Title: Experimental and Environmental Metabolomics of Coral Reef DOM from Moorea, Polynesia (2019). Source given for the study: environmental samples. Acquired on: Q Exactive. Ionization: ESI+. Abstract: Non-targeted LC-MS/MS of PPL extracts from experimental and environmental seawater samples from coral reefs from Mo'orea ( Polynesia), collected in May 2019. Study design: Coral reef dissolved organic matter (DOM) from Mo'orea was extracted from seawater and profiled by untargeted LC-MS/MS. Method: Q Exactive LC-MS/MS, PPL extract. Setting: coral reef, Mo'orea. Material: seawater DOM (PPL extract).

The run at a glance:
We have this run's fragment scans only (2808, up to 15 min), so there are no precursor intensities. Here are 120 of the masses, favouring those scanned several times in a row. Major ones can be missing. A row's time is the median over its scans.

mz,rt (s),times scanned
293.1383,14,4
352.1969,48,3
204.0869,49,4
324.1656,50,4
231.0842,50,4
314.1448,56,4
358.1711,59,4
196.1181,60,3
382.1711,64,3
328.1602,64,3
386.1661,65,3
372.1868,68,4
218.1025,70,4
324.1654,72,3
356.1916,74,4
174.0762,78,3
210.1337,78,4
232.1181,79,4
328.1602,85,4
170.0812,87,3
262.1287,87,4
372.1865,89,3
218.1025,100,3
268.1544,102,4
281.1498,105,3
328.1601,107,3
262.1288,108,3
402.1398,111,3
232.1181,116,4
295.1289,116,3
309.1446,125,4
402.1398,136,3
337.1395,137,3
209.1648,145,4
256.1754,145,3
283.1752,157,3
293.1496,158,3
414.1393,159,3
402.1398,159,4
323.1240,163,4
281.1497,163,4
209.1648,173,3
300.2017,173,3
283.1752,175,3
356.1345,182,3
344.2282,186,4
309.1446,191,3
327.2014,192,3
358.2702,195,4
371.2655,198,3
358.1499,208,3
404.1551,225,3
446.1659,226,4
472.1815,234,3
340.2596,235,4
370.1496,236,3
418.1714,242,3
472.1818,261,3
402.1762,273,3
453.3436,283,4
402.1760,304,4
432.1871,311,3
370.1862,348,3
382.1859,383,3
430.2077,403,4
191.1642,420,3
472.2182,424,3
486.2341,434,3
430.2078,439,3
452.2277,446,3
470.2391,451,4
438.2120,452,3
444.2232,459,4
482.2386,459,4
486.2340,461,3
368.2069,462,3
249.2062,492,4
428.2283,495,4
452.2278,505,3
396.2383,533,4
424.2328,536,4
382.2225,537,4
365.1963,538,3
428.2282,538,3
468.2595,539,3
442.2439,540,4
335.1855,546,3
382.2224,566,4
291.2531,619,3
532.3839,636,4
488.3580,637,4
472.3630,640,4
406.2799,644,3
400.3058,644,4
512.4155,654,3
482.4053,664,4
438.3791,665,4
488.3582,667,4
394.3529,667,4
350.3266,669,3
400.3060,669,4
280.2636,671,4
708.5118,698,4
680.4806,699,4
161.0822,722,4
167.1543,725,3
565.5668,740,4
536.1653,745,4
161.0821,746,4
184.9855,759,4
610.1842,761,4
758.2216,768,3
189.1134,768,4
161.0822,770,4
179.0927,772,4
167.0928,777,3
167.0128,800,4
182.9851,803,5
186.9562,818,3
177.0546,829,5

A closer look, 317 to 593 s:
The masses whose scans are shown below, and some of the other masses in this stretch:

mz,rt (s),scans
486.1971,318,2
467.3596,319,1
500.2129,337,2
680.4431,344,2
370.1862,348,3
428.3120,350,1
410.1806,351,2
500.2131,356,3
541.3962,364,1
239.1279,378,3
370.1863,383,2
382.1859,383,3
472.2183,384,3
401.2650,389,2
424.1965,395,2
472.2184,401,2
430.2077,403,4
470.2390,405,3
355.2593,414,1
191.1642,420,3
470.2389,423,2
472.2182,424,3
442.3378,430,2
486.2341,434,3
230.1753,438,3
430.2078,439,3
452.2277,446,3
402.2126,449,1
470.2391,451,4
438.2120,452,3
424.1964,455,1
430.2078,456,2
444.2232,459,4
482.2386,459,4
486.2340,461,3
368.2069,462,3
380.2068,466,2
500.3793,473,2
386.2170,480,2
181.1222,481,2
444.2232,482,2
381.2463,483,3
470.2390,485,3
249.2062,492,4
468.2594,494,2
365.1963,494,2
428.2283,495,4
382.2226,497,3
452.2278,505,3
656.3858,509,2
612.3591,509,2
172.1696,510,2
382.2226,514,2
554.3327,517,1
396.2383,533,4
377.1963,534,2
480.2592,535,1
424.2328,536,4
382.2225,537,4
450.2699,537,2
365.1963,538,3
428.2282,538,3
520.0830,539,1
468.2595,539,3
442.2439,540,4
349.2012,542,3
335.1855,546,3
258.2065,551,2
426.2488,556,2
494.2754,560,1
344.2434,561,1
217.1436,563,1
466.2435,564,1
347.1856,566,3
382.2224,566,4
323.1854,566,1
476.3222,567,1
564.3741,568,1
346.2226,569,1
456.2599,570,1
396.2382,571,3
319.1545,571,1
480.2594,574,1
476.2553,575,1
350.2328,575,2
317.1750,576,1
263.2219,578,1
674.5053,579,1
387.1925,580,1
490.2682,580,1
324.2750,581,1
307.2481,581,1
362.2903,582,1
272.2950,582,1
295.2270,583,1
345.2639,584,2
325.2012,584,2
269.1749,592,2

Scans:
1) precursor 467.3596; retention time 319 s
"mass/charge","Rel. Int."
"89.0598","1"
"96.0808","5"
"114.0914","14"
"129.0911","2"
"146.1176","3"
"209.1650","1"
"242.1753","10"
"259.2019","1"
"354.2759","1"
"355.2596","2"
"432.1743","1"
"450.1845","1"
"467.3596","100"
Best ion formula, uncertain: C25H47N4O4+. A better scan would help confirm this. (p = 0.84)

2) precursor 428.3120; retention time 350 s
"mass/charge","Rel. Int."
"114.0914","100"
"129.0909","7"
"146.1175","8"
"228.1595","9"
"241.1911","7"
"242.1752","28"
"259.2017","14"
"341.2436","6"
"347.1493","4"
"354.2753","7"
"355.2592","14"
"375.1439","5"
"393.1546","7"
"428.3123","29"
Likely formula C22H41N3O5 ([M+H]+, ion C22H42N3O5+). (p = 0.96).
Candidates for C22H41N3O5 [M+H]+, with the chance of each: CCC(=O)NCCCCCC(=O)NCCCCCC(=O)NCCCCCC(=O)OC (in silico) (17%) | not listed (83%)

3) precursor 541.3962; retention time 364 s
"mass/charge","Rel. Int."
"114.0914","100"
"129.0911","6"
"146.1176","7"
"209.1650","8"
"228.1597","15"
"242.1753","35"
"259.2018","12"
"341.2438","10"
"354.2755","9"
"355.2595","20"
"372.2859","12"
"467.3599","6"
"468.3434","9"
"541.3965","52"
Likely formula C28H52N4O6 ([M+H]+, ion C28H53N4O6+). (p = 1.00). Likely class: Fatty Acyls.
Candidates for C28H52N4O6 [M+H]+, with the chance of each: CCC(=O)NCCCCCC(=O)NCCCCCC(=O)NCCCCCC(=O)NCCCCCC(=O)OC (in silico) (10%) | not listed (90%)

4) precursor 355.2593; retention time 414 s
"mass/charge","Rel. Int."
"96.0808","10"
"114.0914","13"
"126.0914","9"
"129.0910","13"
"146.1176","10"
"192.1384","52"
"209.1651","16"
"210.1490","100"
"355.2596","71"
Ion formula C19H35N2O4+; adduct and structure open. (p = 0.99)

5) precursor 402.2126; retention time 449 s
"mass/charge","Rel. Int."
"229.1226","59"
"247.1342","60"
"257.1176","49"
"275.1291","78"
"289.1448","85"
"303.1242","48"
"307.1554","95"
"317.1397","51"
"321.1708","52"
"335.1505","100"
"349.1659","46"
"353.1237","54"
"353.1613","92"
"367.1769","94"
Neutral losses: H2O + NH3 to 367.1769. Likely formula C19H28O8 ([M+NH4]+, ion C19H32NO8+).

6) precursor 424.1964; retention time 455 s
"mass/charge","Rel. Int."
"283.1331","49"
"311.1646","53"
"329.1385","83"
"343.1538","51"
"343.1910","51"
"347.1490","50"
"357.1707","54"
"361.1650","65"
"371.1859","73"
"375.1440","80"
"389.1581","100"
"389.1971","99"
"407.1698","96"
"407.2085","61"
Neutral losses: NH3 to 407.1698. Likely formula C21H26O8 ([M+NH4]+, ion C21H30NO8+). (p = 0.91)

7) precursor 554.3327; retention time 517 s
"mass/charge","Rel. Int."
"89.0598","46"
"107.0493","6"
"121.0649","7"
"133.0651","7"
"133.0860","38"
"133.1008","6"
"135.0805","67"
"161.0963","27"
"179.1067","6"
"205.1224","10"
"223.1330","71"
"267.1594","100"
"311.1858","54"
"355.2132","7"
Likely formula C29H44O9 ([M+NH4]+, ion C29H48NO9+). (p = 0.96).
Candidates for C29H44O9 [M+NH4]+, with the chance of each: CC(C)(c1ccc(OCCOCCOCCO)cc1)c1ccc(OCCOCCOCCOCCO)cc1 (in silico) (16%) | CC(C)(c1ccc(OCCOCCOCCO)cc1)c1ccc(OCCOCCOCCO)c(CCO)c1 (6%) | not listed (78%)

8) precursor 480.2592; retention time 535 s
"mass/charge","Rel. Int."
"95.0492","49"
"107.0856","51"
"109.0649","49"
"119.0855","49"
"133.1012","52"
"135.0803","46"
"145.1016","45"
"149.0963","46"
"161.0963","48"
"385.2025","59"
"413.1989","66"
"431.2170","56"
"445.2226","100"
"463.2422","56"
Neutral losses: H2O + NH3 to 445.2226. Best ion formula, uncertain: C25H38NO8+. (p = 0.81)

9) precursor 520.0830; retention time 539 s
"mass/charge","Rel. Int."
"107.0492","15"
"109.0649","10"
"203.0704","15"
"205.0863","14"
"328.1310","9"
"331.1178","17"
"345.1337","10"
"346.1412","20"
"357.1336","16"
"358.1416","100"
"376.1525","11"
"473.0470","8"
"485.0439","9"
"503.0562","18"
Neutral losses: NH3 to 503.0562. By mass alone: 109.0649 C7H9O+, 107.0492 C7H7O+. Tentative formulas, best first: C25H23KNO7S+, score 0.11.

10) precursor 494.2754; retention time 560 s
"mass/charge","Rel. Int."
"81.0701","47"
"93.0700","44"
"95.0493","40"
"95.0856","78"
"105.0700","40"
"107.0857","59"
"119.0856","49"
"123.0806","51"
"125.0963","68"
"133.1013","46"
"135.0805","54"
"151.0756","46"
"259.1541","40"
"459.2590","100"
Best ion formula, uncertain: C26H40NO8+. (p = 0.66)

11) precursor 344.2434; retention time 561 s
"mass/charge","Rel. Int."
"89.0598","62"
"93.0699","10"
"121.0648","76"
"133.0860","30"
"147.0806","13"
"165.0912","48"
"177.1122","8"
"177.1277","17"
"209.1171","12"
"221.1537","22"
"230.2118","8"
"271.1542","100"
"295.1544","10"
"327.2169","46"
Neutral losses: NH3 to 327.2169. Tentatively CC(C)(C)c1ccc(OCCOCCOCCOCCO)cc1 or a related isomer (C18H30O5, [M+NH4]+). (p = 0.51).
Candidates for C18H30O5 [M+NH4]+, with the chance of each: CC(C)(C)c1ccc(OCCOCCOCCOCCO)cc1 (33%) | not listed (67%)

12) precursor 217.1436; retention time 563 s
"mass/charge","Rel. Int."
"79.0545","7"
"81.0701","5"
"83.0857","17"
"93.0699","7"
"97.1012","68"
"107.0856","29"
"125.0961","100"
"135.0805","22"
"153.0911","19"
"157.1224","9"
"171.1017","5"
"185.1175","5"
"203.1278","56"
[M+H]+ of C11H20O4, probably Dimethyl azelate, COC(=O)CCCCCCCC(=O)OC. (p = 0.71). Likely class: Fatty Acyls.
Candidates for C11H20O4 [M+H]+, with the chance of each: Dimethyl azelate, COC(=O)CCCCCCCC(=O)OC (71%) | 10-Methoxy-10-oxodecanoic acid, COC(=O)CCCCCCCCC(=O)O (4%) | not listed (25%)

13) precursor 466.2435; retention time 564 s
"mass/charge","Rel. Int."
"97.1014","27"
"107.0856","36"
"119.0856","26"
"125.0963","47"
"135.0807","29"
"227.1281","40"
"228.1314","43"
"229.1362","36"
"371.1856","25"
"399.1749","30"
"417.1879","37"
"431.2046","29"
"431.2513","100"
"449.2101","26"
Best ion formula, uncertain: C24H36NO8+. (p = 0.59)

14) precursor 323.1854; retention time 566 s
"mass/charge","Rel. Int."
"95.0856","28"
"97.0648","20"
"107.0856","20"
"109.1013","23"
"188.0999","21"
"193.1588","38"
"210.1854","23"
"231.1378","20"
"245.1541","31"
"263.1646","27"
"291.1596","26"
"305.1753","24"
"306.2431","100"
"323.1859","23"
Neutral losses: H2O to 305.1753, CH4O to 291.1596, C2H4O2 to 263.1646. Best ion formula, uncertain: C18H27O5+. (p = 0.87)

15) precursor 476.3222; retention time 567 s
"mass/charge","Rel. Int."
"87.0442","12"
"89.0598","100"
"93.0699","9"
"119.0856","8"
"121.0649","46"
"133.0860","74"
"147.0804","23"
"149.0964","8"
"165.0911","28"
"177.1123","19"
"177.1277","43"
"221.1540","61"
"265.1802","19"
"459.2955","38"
Ion formula C24H46NO8+; adduct and structure open. (p = 0.98)

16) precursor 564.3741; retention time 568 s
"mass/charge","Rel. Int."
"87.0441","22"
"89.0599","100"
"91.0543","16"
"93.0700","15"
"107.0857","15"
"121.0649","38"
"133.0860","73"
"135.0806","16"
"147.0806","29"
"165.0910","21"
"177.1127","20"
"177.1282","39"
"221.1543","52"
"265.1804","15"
Likely formula C28H50O10 ([M+NH4]+, ion C28H54NO10+). (p = 0.94).
Candidates for C28H50O10 [M+NH4]+, with the chance of each: CC(C)(C)c1ccc(OCCOCCOCCOCCOCCOCCOCCOCCOCCO)cc1 (in silico) (14%) | not listed (86%)

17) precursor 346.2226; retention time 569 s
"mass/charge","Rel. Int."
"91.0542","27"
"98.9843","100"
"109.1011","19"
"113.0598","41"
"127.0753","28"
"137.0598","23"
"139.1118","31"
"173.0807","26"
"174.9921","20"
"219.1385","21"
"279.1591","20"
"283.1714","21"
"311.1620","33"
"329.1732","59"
Likely formula C17H28O6 ([M+NH4]+, ion C17H32NO6+). A better scan would help confirm this. (p = 0.87)

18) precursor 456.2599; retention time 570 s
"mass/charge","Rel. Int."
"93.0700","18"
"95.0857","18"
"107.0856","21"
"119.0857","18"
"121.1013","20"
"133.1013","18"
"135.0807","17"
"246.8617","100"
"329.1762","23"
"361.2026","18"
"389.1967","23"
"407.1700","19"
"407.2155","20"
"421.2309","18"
Likely formula C23H34O8 ([M+NH4]+, ion C23H38NO8+). (p = 0.95)

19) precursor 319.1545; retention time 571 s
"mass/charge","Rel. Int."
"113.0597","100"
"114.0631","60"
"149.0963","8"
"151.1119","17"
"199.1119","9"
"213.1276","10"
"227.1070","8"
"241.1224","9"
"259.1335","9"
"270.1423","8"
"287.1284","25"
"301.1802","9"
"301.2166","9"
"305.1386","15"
Neutral losses: CH4O to 287.1284. Best ion formula, uncertain: C18H23O5+. (p = 0.77)

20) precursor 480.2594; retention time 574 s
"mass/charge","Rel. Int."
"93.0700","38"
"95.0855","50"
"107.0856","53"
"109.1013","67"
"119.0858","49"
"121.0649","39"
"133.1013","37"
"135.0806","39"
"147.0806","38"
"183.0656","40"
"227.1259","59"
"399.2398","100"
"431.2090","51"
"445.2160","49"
Ion formula C25H38NO8+; adduct and structure open. (p = 1.00)

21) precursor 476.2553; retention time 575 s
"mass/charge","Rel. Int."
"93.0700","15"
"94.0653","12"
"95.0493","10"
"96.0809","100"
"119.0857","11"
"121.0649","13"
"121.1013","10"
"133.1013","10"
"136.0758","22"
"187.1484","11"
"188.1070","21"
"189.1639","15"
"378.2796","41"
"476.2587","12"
Neutral losses: H3PO4 to 378.2796. By mass alone: 136.0758 C8H10NO+, 121.0649 C8H9O+, 96.0809 C6H10N+, 94.0653 C6H8N+, 93.0700 C7H9+. Often a marker: 136.0758 (tyrosine immonium); isomers are possible. Tentative formulas, best first: C26H39NO5P+, score 0.11.

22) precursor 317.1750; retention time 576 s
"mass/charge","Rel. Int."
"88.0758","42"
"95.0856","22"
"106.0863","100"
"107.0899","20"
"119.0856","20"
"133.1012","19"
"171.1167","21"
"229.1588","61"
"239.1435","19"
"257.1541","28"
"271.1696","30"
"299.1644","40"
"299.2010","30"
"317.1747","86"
Neutral losses: H2O to 299.1644, CH2O2 to 271.1696, C2H4O2 to 257.1541, C6H10O4 to 171.1167. Ion formula C19H25O4+; adduct and structure open. (p = 0.96)

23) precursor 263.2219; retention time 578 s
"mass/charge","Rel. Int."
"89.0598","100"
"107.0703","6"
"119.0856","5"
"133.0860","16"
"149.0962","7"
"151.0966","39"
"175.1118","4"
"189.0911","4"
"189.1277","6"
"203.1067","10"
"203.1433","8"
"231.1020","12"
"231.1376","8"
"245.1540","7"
Tentatively 2-[2-(2-octoxyethoxy)ethoxy]ethanol, CCCCCCCCOCCOCCOCCO or a related isomer (C14H30O4, [M+H]+). (p = 0.51).
Candidates for C14H30O4 [M+H]+, with the chance of each: 2-[2-(2-octoxyethoxy)ethoxy]ethanol, CCCCCCCCOCCOCCOCCO (20%) | not listed (80%)

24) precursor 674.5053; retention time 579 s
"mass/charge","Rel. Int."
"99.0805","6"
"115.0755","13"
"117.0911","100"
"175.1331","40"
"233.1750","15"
[M+NH4]+ of C33H68O12; best candidate, uncertain: PPG (11), CC(O)COC(C)COC(C)COC(C)COC(C)COC(C)COC(C)COC(C)COC(C)COC(C)COC(C)CO. (p = 0.69).
Candidates for C33H68O12 [M+NH4]+, with the chance of each: PPG (11), CC(O)COC(C)COC(C)COC(C)COC(C)COC(C)COC(C)COC(C)COC(C)COC(C)COC(C)CO (69%) | not listed (31%)

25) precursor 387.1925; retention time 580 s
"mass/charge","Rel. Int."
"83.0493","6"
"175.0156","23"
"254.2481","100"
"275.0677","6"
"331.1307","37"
Neutral losses: C4H8 to 331.1307. Likely formula C21H26N2O5 ([M+H]+, ion C21H27N2O5+). Much of the strong signal is not assigned to this ion.

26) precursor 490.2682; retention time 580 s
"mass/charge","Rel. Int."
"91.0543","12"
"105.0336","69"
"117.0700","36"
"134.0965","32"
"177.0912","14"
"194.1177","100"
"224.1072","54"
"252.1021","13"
Likely formula C29H32N2O4 ([M+NH4]+, ion C29H36N3O4+). (p = 0.79).
Candidates for C29H32N2O4 [M+NH4]+, with the chance of each: CC(=O)OCC(Cc1ccccc1)NC(=O)C(CCCc1ccccc1)NC(=O)c1ccccc1 (in silico) (13%) | not listed (87%)

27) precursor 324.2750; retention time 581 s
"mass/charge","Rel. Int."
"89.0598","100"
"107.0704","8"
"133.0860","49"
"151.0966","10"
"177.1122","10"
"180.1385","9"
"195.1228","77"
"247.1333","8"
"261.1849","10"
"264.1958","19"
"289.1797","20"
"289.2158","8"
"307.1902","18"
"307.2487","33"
Neutral losses: NH3 to 307.2487. By mass alone: 151.0966 C6H15O4+, 107.0704 C4H11O3+, 89.0598 C4H9O2+. Often a marker: 89.0598 (polyethylene glycol unit); isomers are possible.

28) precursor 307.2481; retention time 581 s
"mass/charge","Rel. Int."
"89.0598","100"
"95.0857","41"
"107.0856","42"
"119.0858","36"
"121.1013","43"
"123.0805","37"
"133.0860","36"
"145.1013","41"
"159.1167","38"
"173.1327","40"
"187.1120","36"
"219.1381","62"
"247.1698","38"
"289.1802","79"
Ion formula C16H35O5+; adduct and structure open. A better scan would help confirm this.

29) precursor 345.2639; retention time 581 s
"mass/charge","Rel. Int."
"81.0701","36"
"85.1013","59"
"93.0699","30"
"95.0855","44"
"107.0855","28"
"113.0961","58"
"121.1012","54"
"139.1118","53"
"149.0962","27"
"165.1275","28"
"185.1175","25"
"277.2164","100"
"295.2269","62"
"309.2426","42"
Neutral losses: 2 H2O to 309.2426. A weak lead: FA 18:1;O3 methyl ester, C19H36O5, [M+H]+. (p = 0.54)

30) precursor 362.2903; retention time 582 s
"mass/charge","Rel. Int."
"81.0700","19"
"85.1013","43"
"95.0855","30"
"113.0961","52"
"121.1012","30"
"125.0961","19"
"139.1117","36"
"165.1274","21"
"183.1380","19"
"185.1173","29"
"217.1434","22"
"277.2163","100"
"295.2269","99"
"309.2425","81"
Comes out with scan 29, and the two masses fit one molecule, C19H36O5, as [M+H]+ there and [M+NH4]+ here. A weak lead: FA 18:1;O3 methyl ester, C19H36O5, [M+NH4]+. (p = 0.56)

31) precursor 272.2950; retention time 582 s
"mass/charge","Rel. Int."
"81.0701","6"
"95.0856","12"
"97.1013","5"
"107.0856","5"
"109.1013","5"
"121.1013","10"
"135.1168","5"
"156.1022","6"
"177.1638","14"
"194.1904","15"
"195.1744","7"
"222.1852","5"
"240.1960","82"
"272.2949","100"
Ion formula C17H38NO+; adduct and structure open. A better scan would help confirm this.

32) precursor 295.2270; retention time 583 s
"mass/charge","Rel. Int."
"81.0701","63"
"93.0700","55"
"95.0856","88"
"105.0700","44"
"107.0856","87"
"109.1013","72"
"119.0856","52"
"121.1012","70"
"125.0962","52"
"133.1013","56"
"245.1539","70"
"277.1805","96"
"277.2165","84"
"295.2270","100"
Neutral losses: H2O to 277.2165. Ion formula C18H31O3+; adduct and structure open. (p = 0.99)

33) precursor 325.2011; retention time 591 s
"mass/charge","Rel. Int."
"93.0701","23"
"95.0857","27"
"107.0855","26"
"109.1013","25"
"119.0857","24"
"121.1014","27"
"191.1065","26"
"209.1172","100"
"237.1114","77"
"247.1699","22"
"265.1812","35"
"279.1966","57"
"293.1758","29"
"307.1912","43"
Neutral losses: H2O to 307.1912, CH4O to 293.1758, CH2O2 to 279.1966, C2H4O2 to 265.1812. Likely formula C18H28O5 ([M+H]+, ion C18H29O5+). (p = 0.71)

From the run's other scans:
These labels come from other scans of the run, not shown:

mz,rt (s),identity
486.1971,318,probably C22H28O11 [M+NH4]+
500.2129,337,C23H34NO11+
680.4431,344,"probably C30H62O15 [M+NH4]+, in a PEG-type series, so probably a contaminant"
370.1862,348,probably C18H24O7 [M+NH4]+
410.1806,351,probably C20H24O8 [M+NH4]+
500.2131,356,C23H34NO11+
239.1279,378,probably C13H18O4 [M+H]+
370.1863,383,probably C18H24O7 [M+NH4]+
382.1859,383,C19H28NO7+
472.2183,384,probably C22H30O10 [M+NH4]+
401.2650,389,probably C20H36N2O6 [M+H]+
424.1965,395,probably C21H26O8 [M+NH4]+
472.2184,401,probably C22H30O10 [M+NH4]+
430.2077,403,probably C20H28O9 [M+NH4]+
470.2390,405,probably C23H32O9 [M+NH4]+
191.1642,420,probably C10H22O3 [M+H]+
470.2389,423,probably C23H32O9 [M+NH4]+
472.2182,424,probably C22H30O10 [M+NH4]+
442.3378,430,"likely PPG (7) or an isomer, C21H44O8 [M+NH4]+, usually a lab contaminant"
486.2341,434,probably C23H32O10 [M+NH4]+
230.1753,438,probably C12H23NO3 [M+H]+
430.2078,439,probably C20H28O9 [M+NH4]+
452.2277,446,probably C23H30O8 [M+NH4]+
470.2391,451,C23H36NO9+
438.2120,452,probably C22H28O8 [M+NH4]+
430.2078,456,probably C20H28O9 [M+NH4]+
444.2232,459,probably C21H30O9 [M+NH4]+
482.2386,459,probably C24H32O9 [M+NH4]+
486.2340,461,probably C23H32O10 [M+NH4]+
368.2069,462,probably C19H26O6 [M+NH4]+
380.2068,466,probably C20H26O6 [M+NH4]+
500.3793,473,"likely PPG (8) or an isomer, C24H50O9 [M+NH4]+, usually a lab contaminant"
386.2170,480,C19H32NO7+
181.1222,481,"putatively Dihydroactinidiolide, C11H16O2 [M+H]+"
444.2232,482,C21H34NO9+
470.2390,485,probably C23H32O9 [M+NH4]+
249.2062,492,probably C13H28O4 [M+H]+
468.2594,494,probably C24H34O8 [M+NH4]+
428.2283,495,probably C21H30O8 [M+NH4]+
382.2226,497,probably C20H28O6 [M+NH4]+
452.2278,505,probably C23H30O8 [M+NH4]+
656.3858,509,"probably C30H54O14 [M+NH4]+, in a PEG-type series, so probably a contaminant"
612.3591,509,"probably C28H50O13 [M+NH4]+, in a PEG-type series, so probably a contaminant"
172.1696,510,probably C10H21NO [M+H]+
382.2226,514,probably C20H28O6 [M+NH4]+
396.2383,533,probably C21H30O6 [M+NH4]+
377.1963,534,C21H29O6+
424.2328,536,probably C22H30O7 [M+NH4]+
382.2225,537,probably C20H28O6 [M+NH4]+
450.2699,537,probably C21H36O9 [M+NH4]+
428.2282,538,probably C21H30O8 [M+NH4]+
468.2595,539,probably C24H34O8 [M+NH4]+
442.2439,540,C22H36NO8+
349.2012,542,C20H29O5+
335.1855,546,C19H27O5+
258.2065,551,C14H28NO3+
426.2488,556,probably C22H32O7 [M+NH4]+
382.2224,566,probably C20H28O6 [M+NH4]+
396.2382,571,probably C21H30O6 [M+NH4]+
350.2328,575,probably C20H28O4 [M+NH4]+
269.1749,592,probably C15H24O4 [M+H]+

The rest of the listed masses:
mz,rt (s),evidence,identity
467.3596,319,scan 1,tentatively C25H47N4O4+
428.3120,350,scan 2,probably C22H41N3O5 [M+H]+
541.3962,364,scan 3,probably C28H52N4O6 [M+H]+
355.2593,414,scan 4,C19H35N2O4+
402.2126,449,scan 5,probably C19H28O8 [M+NH4]+
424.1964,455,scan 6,probably C21H26O8 [M+NH4]+
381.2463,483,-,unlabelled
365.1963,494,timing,probably [M+H]+ of the molecule that gives 382.2226 (C20H28O6)
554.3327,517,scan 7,probably C29H44O9 [M+NH4]+
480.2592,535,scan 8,tentatively C25H38NO8+
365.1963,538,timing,probably [M+H]+ of the molecule that gives 382.2225 (C20H28O6)
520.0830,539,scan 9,unlabelled
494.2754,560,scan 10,tentatively C26H40NO8+
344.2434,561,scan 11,"tentatively CC(C)(C)c1ccc(OCCOCCOCCOCCO)cc1 or an isomer, C18H30O5 [M+NH4]+, usually a lab contaminant"
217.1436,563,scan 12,"likely Dimethyl azelate, C11H20O4 [M+H]+"
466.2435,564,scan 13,tentatively C24H36NO8+
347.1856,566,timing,probably [M+H-H2O]+ of the molecule that gives 382.2224 (C20H28O6)
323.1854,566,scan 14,tentatively C18H27O5+
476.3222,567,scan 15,"C24H46NO8+, in a PEG-type series, so probably a contaminant"
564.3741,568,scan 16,"probably C28H50O10 [M+NH4]+, in a PEG-type series, so probably a contaminant"
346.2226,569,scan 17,probably C17H28O6 [M+NH4]+
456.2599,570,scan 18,probably C23H34O8 [M+NH4]+
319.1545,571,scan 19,tentatively C18H23O5+
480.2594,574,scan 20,C25H38NO8+
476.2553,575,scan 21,unlabelled
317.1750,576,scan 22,C19H25O4+
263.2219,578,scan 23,"tentatively 2-[2-(2-octoxyethoxy)ethoxy]ethanol or an isomer, C14H30O4 [M+H]+, usually a lab contaminant"
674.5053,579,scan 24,"tentatively PPG (11), C33H68O12 [M+NH4]+, usually a lab contaminant"
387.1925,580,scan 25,probably C21H26N2O5 [M+H]+ (the spectrum may be mixed)
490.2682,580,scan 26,probably C29H32N2O4 [M+NH4]+
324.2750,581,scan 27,unlabelled
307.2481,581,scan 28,probably C16H35O5+
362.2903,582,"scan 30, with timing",probably [M+NH4]+ of the molecule that gives 345.2639 (tentatively FA 18:1;O3 methyl ester)
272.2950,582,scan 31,probably C17H38NO+
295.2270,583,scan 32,C18H31O3+
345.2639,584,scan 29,"tentatively FA 18:1;O3 methyl ester, C19H36O5 [M+H]+"
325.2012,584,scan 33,probably C18H28O5 [M+H]+

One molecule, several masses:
- At 497 s, 2 masses probably come from one molecule, C20H28O6: 382.2226 [M+NH4]+ and 365.1963 [M+H]+.
- At 537 s, 2 masses probably come from one molecule, C20H28O6: 382.2225 [M+NH4]+ and 365.1963 [M+H]+.
- At 566 s, 2 masses probably come from one molecule, C20H28O6: 382.2224 [M+NH4]+ and 347.1856 [M+H-H2O]+.
- At 584 s, 2 masses probably come from one molecule, tentatively FA 18:1;O3 methyl ester (C19H36O5): 345.2639 [M+H]+ and 362.2903 [M+NH4]+.